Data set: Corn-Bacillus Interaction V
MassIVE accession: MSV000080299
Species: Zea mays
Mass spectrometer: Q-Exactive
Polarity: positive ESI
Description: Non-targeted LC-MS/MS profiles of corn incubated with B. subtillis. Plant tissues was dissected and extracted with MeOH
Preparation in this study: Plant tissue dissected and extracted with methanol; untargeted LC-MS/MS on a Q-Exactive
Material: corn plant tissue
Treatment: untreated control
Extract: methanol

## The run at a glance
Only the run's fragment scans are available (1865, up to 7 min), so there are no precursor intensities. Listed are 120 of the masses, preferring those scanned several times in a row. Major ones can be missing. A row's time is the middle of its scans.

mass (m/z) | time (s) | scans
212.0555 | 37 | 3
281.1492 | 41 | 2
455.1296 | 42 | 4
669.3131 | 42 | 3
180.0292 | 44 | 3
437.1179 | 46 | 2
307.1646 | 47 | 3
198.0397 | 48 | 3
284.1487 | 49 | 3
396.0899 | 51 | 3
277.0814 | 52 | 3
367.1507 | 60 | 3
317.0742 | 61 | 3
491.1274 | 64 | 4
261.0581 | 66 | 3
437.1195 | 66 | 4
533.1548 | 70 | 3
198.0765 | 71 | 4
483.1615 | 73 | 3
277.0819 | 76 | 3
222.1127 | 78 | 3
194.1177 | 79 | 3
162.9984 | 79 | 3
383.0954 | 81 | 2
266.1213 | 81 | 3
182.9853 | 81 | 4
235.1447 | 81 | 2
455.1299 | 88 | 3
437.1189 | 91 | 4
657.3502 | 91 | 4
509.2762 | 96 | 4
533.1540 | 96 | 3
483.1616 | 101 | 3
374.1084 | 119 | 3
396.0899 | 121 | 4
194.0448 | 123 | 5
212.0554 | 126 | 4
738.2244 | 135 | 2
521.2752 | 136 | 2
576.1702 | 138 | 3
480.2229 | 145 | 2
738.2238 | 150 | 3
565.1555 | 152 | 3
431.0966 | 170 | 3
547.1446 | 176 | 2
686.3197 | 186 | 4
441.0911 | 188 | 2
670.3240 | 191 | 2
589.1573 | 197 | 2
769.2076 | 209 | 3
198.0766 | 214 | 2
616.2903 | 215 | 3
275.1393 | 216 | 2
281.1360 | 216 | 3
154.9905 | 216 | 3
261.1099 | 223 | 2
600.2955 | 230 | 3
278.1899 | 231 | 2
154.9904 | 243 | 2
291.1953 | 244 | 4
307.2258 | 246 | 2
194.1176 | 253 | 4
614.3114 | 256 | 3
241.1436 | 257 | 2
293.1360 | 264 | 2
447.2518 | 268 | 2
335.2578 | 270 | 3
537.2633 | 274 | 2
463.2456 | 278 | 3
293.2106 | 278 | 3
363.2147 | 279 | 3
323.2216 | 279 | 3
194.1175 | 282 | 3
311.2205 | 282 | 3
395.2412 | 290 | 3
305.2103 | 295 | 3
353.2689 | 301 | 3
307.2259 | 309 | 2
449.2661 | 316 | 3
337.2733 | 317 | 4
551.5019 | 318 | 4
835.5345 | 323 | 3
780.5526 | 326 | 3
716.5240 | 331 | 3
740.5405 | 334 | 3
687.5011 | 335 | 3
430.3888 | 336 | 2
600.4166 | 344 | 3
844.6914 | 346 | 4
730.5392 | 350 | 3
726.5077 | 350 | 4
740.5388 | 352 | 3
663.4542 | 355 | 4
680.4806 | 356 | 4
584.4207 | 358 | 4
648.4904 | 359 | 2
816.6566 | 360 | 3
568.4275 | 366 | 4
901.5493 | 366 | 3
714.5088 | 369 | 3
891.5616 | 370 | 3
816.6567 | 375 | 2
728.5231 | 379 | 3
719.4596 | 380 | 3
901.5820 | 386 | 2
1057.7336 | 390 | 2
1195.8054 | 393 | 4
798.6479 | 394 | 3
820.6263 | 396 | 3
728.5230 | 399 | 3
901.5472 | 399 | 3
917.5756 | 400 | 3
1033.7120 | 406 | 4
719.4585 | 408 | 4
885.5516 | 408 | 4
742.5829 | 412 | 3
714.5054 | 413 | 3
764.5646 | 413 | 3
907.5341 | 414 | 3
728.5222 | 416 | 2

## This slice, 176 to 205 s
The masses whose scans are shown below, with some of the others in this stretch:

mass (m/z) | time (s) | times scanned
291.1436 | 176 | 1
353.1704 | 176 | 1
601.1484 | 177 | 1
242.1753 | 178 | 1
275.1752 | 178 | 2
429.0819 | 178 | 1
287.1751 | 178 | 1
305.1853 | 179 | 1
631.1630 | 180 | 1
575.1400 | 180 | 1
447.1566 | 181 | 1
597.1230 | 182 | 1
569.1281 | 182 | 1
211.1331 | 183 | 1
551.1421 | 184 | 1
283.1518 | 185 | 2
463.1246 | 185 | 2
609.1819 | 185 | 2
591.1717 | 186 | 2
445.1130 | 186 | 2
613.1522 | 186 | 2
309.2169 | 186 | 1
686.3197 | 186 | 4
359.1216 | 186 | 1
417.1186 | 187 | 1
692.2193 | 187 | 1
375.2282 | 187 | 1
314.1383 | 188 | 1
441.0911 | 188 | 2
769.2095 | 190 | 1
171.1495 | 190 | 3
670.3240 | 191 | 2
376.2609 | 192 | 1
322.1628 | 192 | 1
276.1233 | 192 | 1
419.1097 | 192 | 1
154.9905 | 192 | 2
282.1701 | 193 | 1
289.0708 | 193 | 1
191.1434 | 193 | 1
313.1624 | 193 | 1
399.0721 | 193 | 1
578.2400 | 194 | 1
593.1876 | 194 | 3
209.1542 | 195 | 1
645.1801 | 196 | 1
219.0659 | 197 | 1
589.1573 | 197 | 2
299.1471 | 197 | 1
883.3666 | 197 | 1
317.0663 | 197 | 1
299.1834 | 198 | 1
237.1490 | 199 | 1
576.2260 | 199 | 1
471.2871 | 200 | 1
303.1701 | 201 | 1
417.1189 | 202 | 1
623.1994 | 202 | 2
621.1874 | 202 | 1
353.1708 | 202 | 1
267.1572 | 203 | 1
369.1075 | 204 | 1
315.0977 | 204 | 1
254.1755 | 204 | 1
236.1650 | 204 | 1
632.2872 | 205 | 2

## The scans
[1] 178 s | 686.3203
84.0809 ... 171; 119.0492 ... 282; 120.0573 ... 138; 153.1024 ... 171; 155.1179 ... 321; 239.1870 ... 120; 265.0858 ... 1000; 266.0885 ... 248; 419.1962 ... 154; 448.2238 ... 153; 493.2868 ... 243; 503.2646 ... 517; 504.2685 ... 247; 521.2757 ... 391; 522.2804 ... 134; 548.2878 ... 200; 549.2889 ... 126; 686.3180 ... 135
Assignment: By mass alone: 84.0809 C5H10N+. Possible markers: 84.0809 (lysine or pipecolate immonium).

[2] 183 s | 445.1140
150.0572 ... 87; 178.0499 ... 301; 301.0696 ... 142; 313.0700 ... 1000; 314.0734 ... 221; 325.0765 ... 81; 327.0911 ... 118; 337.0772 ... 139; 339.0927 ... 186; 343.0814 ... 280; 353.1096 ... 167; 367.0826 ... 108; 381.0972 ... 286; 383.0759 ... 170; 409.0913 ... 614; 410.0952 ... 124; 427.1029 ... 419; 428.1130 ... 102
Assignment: Neutral losses: H2O to 427.1029, 2 H2O to 409.0913, CH2O2 + H2O to 381.0972, C5H8O4 to 313.0700. Peaks explained: 427.1029 C22H19O9+, 409.0913 C22H17O8+, 383.0759 C20H15O8+, 381.0972 C21H17O7+, 343.0814 C18H15O7+, 313.0700 C17H13O6+. Ion C22H21O10+, likely [M+H]+ of C22H20O10; structure open. Likely class: Flavonoids.

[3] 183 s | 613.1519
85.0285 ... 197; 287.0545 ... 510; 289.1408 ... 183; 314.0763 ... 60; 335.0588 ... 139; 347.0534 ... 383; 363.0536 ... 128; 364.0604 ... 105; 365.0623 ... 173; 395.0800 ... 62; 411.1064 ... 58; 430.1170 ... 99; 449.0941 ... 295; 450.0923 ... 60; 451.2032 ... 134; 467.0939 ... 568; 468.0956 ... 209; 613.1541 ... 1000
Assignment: Neutral losses: C6H10O4 to 467.0939. Fragments: 467.0939 C22H20NaO10+, 287.0545 C15H11O6+. Ion C28H30NaO14+, likely [M+Na]+ of C28H30O14; structure open.

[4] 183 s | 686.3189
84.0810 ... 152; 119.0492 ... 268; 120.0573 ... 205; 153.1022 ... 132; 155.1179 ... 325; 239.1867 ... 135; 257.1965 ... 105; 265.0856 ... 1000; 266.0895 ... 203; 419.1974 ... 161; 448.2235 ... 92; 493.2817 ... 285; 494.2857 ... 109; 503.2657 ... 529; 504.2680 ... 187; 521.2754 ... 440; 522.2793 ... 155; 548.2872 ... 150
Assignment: By mass alone: 84.0810 C5H10N+. Possible markers: 84.0810 (lysine or pipecolate immonium).

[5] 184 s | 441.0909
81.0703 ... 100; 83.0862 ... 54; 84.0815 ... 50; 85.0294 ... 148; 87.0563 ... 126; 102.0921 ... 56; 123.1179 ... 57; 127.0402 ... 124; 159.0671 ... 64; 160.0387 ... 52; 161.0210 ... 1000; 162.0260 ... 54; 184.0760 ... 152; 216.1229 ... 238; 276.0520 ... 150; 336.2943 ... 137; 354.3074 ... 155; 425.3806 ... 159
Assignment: By mass alone: 102.0921 C5H12NO+, 87.0563 C3H7N2O+, 85.0294 C4H5O2+, 83.0862 C6H11+, 81.0703 C6H9+.

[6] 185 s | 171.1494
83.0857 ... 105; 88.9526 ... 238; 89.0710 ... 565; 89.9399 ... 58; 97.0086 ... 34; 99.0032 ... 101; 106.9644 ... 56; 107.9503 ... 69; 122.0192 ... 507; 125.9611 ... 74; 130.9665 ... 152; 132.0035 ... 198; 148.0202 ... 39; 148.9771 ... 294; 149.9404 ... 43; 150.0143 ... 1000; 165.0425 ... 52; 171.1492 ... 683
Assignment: Ion formula probably C9H19N2O+. The call may need more than this one scan. Much of the strong signal is not assigned to this ion.

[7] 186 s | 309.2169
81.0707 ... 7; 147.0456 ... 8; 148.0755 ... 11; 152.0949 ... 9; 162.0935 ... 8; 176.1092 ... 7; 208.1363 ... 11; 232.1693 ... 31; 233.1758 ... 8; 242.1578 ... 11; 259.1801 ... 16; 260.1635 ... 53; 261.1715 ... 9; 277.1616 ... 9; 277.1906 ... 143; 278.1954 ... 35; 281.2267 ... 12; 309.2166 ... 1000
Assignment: Neutral losses: CH4O to 277.1906. Ion formula probably C17H29N2O3+. This scan alone may not settle the call.

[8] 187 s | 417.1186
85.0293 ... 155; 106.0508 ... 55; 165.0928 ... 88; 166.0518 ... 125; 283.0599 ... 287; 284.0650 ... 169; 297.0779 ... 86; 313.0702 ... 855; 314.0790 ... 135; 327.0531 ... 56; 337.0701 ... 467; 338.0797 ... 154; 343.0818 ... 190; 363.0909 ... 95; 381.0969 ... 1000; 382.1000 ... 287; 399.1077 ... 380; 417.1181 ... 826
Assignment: Neutral losses: H2O to 399.1077, 2 H2O to 381.0969. Assigned ions: 399.1077 C21H19O8+, 381.0969 C21H17O7+, 337.0701 C19H13O6+, 313.0702 C17H13O6+. Tentatively CC1OC(c2c(O)cc(O)c3c(=O)cc(-c4ccc(O)cc4)oc23)C(O)C(O)C1O or a related isomer (C21H20O9, [M+H]+). Likely class: Flavonoids.
Ranked candidates for C21H20O9 [M+H]+: CC1OC(c2c(O)cc(O)c3c(=O)cc(-c4ccc(O)cc4)oc23)C(O)C(O)C1O 0.28 | not listed 0.72

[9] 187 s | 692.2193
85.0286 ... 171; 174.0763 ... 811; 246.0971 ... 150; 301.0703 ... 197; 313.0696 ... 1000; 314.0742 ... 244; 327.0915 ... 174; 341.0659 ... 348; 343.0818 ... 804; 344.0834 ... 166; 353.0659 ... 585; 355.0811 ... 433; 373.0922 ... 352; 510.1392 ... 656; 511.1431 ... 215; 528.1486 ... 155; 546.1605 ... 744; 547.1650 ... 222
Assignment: Neutral losses: C6H10O4 to 546.1605. Ion C32H38NO16+, likely [M+H]+ of C32H37NO16; structure open.

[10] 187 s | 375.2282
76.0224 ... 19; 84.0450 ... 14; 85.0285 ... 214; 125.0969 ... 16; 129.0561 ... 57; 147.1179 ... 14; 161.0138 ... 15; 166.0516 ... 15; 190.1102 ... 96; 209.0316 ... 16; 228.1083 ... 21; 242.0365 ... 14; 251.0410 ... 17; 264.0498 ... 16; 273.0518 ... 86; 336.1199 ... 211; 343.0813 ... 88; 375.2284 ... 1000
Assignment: By mass alone: 147.1179 C11H15+, 125.0969 C8H13O+, 85.0285 C4H5O2+, 84.0450 C4H6NO+.

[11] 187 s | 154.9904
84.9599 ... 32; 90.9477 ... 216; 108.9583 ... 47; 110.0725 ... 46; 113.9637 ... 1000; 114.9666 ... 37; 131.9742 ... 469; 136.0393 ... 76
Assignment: Reads as inorganic or metal-containing ion.

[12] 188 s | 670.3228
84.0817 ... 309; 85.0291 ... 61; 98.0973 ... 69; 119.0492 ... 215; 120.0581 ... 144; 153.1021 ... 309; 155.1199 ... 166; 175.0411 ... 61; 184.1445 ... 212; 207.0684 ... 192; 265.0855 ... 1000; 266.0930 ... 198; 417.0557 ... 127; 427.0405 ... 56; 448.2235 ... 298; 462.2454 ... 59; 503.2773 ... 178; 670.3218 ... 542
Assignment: By mass alone: 98.0973 C6H12N+, 85.0291 C4H5O2+, 84.0817 C5H10N+. Possible markers: 84.0817 (lysine or pipecolate immonium).

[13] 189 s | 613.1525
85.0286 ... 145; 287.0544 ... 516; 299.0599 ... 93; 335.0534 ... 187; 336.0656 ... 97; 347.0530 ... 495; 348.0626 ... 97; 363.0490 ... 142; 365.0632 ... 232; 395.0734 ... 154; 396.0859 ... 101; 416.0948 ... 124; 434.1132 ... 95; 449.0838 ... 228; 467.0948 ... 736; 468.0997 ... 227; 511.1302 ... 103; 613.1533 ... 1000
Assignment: Neutral losses: C6H10O4 to 467.0948. Assigned product ions: 449.0838 C22H18NaO9+, 395.0734 C19H16NaO8+, 365.0632 C18H14NaO7+. Ion C28H30NaO14+, likely [M+Na]+ of C28H30O14; structure open.

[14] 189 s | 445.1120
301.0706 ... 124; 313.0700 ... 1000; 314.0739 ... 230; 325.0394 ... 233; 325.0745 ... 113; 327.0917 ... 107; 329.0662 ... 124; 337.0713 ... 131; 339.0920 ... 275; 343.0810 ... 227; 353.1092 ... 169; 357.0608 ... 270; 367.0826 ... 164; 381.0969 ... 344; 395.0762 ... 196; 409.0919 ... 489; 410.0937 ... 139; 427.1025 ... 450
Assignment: Neutral losses: H2O to 427.1025, 2 H2O to 409.0919, CH2O2 + H2O to 381.0969, C5H8O4 to 313.0700. Assigned ions: 409.0919 C22H17O8+, 313.0700 C17H13O6+. Ion C22H21O10+, likely [M+H]+ of C22H20O10; structure open. Likely class: Flavonoids.

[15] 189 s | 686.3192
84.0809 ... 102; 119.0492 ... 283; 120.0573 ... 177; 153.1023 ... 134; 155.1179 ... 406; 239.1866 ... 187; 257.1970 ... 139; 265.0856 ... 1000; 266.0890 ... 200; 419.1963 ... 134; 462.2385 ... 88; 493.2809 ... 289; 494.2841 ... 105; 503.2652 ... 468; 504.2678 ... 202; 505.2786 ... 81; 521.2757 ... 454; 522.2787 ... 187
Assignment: By mass alone: 84.0809 C5H10N+.

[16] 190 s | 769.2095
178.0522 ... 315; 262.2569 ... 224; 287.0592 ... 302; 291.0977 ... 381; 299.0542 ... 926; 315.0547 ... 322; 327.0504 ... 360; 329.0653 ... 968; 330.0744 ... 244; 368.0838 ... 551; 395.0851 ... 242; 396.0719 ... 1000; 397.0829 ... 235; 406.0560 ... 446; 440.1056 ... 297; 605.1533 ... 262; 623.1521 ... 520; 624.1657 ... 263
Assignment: Neutral losses: C6H10O4 to 623.1521.

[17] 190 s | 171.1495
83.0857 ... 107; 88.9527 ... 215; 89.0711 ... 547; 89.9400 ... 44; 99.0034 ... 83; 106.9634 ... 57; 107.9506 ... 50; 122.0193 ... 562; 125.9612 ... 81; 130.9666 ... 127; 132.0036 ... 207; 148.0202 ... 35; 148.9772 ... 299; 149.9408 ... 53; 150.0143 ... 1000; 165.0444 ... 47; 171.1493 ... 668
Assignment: Ion formula probably C9H19N2O+. The call may need more than this one scan. Much of the strong signal is not assigned to this ion.

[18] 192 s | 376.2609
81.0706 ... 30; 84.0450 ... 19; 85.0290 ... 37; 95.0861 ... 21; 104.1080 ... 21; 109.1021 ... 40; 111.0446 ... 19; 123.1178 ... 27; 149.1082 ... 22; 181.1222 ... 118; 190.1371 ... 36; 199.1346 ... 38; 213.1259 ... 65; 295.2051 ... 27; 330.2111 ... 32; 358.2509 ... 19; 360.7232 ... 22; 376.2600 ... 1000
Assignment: Neutral losses: H2O to 358.2509. By mass alone: 123.1178 C9H15+, 109.1021 C8H13+, 104.1080 C5H14NO+, 85.0290 C4H5O2+, 81.0706 C6H9+. Possible markers: 104.1080 (choline). Ranked ion formulas (unconfirmed): C19H39NO4P+ 0.44.

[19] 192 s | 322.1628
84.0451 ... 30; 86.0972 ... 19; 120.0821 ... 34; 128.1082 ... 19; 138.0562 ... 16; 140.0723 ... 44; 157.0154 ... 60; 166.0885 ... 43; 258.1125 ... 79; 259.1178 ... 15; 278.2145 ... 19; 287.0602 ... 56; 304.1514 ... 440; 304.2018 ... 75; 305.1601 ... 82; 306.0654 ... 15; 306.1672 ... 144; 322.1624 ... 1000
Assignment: Neutral losses: H2O to 304.1514. Assigned product ions: 304.1514 C15H23NNaO4+, 84.0451 C4H6NO+. Ion formula probably C15H25NNaO5+.

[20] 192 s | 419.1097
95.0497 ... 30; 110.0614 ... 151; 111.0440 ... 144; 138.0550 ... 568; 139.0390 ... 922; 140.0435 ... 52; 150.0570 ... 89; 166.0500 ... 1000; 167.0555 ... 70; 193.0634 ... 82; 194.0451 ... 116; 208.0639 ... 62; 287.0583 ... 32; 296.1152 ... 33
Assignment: Ion formula probably C24H19O7+. May be an in-source fragment. Much of the strong signal is not assigned to this ion.

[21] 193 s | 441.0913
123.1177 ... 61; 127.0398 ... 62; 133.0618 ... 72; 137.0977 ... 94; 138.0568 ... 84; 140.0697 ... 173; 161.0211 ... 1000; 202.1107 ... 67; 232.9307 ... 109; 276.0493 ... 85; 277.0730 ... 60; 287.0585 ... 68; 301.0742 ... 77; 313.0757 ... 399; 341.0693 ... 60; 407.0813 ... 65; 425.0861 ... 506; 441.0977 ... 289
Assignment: By mass alone: 127.0398 C6H7O3+, 123.1177 C9H15+.

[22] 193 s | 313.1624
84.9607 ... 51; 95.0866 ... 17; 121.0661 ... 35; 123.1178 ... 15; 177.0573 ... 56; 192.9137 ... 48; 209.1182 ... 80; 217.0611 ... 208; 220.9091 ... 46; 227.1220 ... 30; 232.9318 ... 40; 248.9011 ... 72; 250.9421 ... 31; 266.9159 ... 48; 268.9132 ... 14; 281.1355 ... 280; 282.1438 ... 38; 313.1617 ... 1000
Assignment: Neutral losses: CH4O to 281.1355. Fragment formulas: 281.1355 C13H22NaO5+, 209.1182 C12H17O3+, 123.1178 C9H15+, 95.0866 C7H11+. Ion C14H26NaO6+, likely [M+Na]+ of C14H26O6; structure open.

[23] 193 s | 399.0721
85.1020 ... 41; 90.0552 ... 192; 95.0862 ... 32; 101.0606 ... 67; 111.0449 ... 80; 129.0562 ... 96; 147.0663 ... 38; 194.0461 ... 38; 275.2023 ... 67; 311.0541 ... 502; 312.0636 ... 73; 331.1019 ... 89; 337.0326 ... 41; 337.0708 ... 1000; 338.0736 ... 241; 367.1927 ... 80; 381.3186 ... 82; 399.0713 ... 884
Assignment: By mass alone: 111.0449 C6H7O2+, 101.0606 C5H9O2+, 90.0552 C3H8NO2+.

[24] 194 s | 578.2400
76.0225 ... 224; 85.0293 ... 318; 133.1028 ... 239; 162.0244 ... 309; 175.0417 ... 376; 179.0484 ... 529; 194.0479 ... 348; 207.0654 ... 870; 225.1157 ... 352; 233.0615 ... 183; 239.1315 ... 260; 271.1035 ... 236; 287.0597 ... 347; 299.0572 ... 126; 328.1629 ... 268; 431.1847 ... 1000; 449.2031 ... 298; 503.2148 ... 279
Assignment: By mass alone: 85.0293 C4H5O2+.

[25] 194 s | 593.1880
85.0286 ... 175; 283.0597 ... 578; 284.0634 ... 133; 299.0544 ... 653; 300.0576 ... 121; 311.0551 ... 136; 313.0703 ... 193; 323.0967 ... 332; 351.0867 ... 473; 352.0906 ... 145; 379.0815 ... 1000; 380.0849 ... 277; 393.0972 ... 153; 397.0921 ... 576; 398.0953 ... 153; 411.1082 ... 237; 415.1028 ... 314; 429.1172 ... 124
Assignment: Peaks explained: 415.1028 C21H19O9+, 397.0921 C21H17O8+, 351.0867 C20H15O6+, 323.0967 C12H19O10+, 299.0544 C16H11O6+, 283.0597 C16H11O5+. Ion C28H33O14+, likely [M+H]+ of C28H32O14; structure open.

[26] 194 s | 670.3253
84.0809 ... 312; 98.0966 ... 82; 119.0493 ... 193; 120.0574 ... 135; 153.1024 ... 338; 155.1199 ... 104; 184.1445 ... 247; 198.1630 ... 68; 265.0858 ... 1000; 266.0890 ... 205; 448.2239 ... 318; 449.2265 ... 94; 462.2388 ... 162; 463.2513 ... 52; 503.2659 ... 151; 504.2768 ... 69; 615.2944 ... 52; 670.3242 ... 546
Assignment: By mass alone: 98.0966 C6H12N+, 84.0809 C5H10N+. Possible markers: 84.0809 (lysine or pipecolate immonium). Ranked ion formulas (unconfirmed): C42H44N3O5+ 0.23.

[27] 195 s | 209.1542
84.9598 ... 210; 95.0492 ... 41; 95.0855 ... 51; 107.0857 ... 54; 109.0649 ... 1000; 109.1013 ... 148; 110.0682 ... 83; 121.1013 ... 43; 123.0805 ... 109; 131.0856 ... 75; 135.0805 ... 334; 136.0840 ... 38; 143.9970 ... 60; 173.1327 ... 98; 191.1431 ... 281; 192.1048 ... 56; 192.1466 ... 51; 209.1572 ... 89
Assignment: Neutral losses: H2O to 191.1431. Fragments: 191.1431 C13H19O+, 173.1327 C13H17+, 135.0805 C9H11O+, 123.0805 C8H11O+, 109.1013 C8H13+, 109.0649 C7H9O+. Ion C13H21O2+, likely [M+H]+ of C13H20O2; structure open.

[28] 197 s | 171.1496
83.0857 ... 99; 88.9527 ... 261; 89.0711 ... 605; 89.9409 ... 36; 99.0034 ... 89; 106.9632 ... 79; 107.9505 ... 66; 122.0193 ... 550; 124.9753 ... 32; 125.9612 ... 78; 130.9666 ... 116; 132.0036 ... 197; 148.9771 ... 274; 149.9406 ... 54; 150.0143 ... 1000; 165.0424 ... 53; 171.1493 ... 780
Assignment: Ion formula probably C9H19N2O+. The call may need more than this one scan. Much of the strong signal is not assigned to this ion.

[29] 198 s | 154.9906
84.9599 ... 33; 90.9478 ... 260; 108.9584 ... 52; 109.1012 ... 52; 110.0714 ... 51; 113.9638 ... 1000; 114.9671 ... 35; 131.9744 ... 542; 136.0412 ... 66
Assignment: Reads as inorganic or metal-containing ion.

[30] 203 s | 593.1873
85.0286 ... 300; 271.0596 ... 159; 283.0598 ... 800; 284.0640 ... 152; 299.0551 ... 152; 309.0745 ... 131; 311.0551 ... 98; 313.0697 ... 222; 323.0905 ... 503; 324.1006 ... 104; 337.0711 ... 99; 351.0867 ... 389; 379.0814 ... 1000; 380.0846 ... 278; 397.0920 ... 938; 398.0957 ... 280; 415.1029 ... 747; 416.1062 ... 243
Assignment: Peaks explained: 397.0920 C21H17O8+, 283.0598 C16H11O5+. Ion C28H33O14+, likely [M+H]+ of C28H32O14; structure open.

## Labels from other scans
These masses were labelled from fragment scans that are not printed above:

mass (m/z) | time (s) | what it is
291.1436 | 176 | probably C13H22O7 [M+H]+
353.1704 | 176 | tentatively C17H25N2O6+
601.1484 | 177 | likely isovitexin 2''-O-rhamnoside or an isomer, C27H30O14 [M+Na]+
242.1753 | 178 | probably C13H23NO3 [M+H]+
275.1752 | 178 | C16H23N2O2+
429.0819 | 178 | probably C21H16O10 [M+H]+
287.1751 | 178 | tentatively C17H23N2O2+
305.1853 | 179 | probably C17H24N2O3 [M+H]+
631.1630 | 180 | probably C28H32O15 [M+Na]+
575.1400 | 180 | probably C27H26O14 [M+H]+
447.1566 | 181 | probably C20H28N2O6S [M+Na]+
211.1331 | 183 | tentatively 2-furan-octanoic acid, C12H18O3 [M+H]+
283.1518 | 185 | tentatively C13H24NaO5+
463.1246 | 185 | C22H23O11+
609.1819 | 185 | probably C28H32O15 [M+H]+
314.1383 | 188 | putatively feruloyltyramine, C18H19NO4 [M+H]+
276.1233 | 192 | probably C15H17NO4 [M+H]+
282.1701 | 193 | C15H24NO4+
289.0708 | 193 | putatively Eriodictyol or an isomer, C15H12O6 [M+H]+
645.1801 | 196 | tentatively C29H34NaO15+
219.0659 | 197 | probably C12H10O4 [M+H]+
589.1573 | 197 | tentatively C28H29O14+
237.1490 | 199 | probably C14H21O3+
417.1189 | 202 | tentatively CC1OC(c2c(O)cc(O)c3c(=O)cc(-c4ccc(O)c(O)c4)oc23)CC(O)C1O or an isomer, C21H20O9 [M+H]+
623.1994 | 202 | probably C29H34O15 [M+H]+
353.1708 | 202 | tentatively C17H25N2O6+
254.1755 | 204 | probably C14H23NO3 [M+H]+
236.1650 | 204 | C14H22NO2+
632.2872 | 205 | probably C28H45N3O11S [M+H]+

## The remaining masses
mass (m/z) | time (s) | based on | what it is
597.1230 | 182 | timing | probably [M+Na]+ of the molecule that gives 575.1400 (C27H26O14)
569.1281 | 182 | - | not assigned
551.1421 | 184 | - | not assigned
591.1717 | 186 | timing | probably [M+H]+ of the molecule that gives 613.1522 (C28H30O14)
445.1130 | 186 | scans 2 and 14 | probably C22H20O10 [M+H]+
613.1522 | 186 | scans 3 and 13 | probably C28H30O14 [M+Na]+
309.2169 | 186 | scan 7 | tentatively C17H29N2O3+
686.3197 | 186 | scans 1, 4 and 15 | not assigned
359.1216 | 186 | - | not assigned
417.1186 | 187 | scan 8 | tentatively CC1OC(c2c(O)cc(O)c3c(=O)cc(-c4ccc(O)cc4)oc23)C(O)C(O)C1O or an isomer, C21H20O9 [M+H]+
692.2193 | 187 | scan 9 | probably C32H37NO16 [M+H]+
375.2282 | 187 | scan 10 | not assigned
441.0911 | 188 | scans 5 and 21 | not assigned
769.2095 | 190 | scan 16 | not assigned
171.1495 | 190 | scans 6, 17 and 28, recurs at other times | tentatively C9H19N2O+ (the spectrum may be mixed) (perhaps background, or a peak's tail)
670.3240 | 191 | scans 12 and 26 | not assigned
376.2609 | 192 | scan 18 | not assigned
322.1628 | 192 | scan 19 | tentatively C15H25NNaO5+
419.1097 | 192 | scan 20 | tentatively C24H19O7+ (the spectrum may be mixed)
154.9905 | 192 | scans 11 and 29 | probably an inorganic or metal-containing ion
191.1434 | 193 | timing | probably [M+H-H2O]+ of the molecule that gives 209.1542 (C13H20O2)
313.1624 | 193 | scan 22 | probably C14H26O6 [M+Na]+
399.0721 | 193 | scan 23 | not assigned
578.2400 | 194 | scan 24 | not assigned
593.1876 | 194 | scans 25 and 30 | probably C28H32O14 [M+H]+
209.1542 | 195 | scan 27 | probably C13H20O2 [M+H]+
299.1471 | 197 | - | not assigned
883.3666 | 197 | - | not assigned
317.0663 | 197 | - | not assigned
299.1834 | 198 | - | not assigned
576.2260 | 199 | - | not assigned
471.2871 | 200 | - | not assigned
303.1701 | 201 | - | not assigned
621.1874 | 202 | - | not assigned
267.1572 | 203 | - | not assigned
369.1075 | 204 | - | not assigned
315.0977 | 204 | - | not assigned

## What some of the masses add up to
- At 180 s, 2 masses probably come from one molecule, C27H26O14: 575.1400 [M+H]+ and 597.1230 [M+Na]+.
- At 186 s, 2 masses probably come from one molecule, C28H30O14: 613.1522 [M+Na]+ and 591.1717 [M+H]+.
- At 195 s, 2 masses probably come from one molecule, C13H20O2: 209.1542 [M+H]+ and 191.1434 [M+H-H2O]+.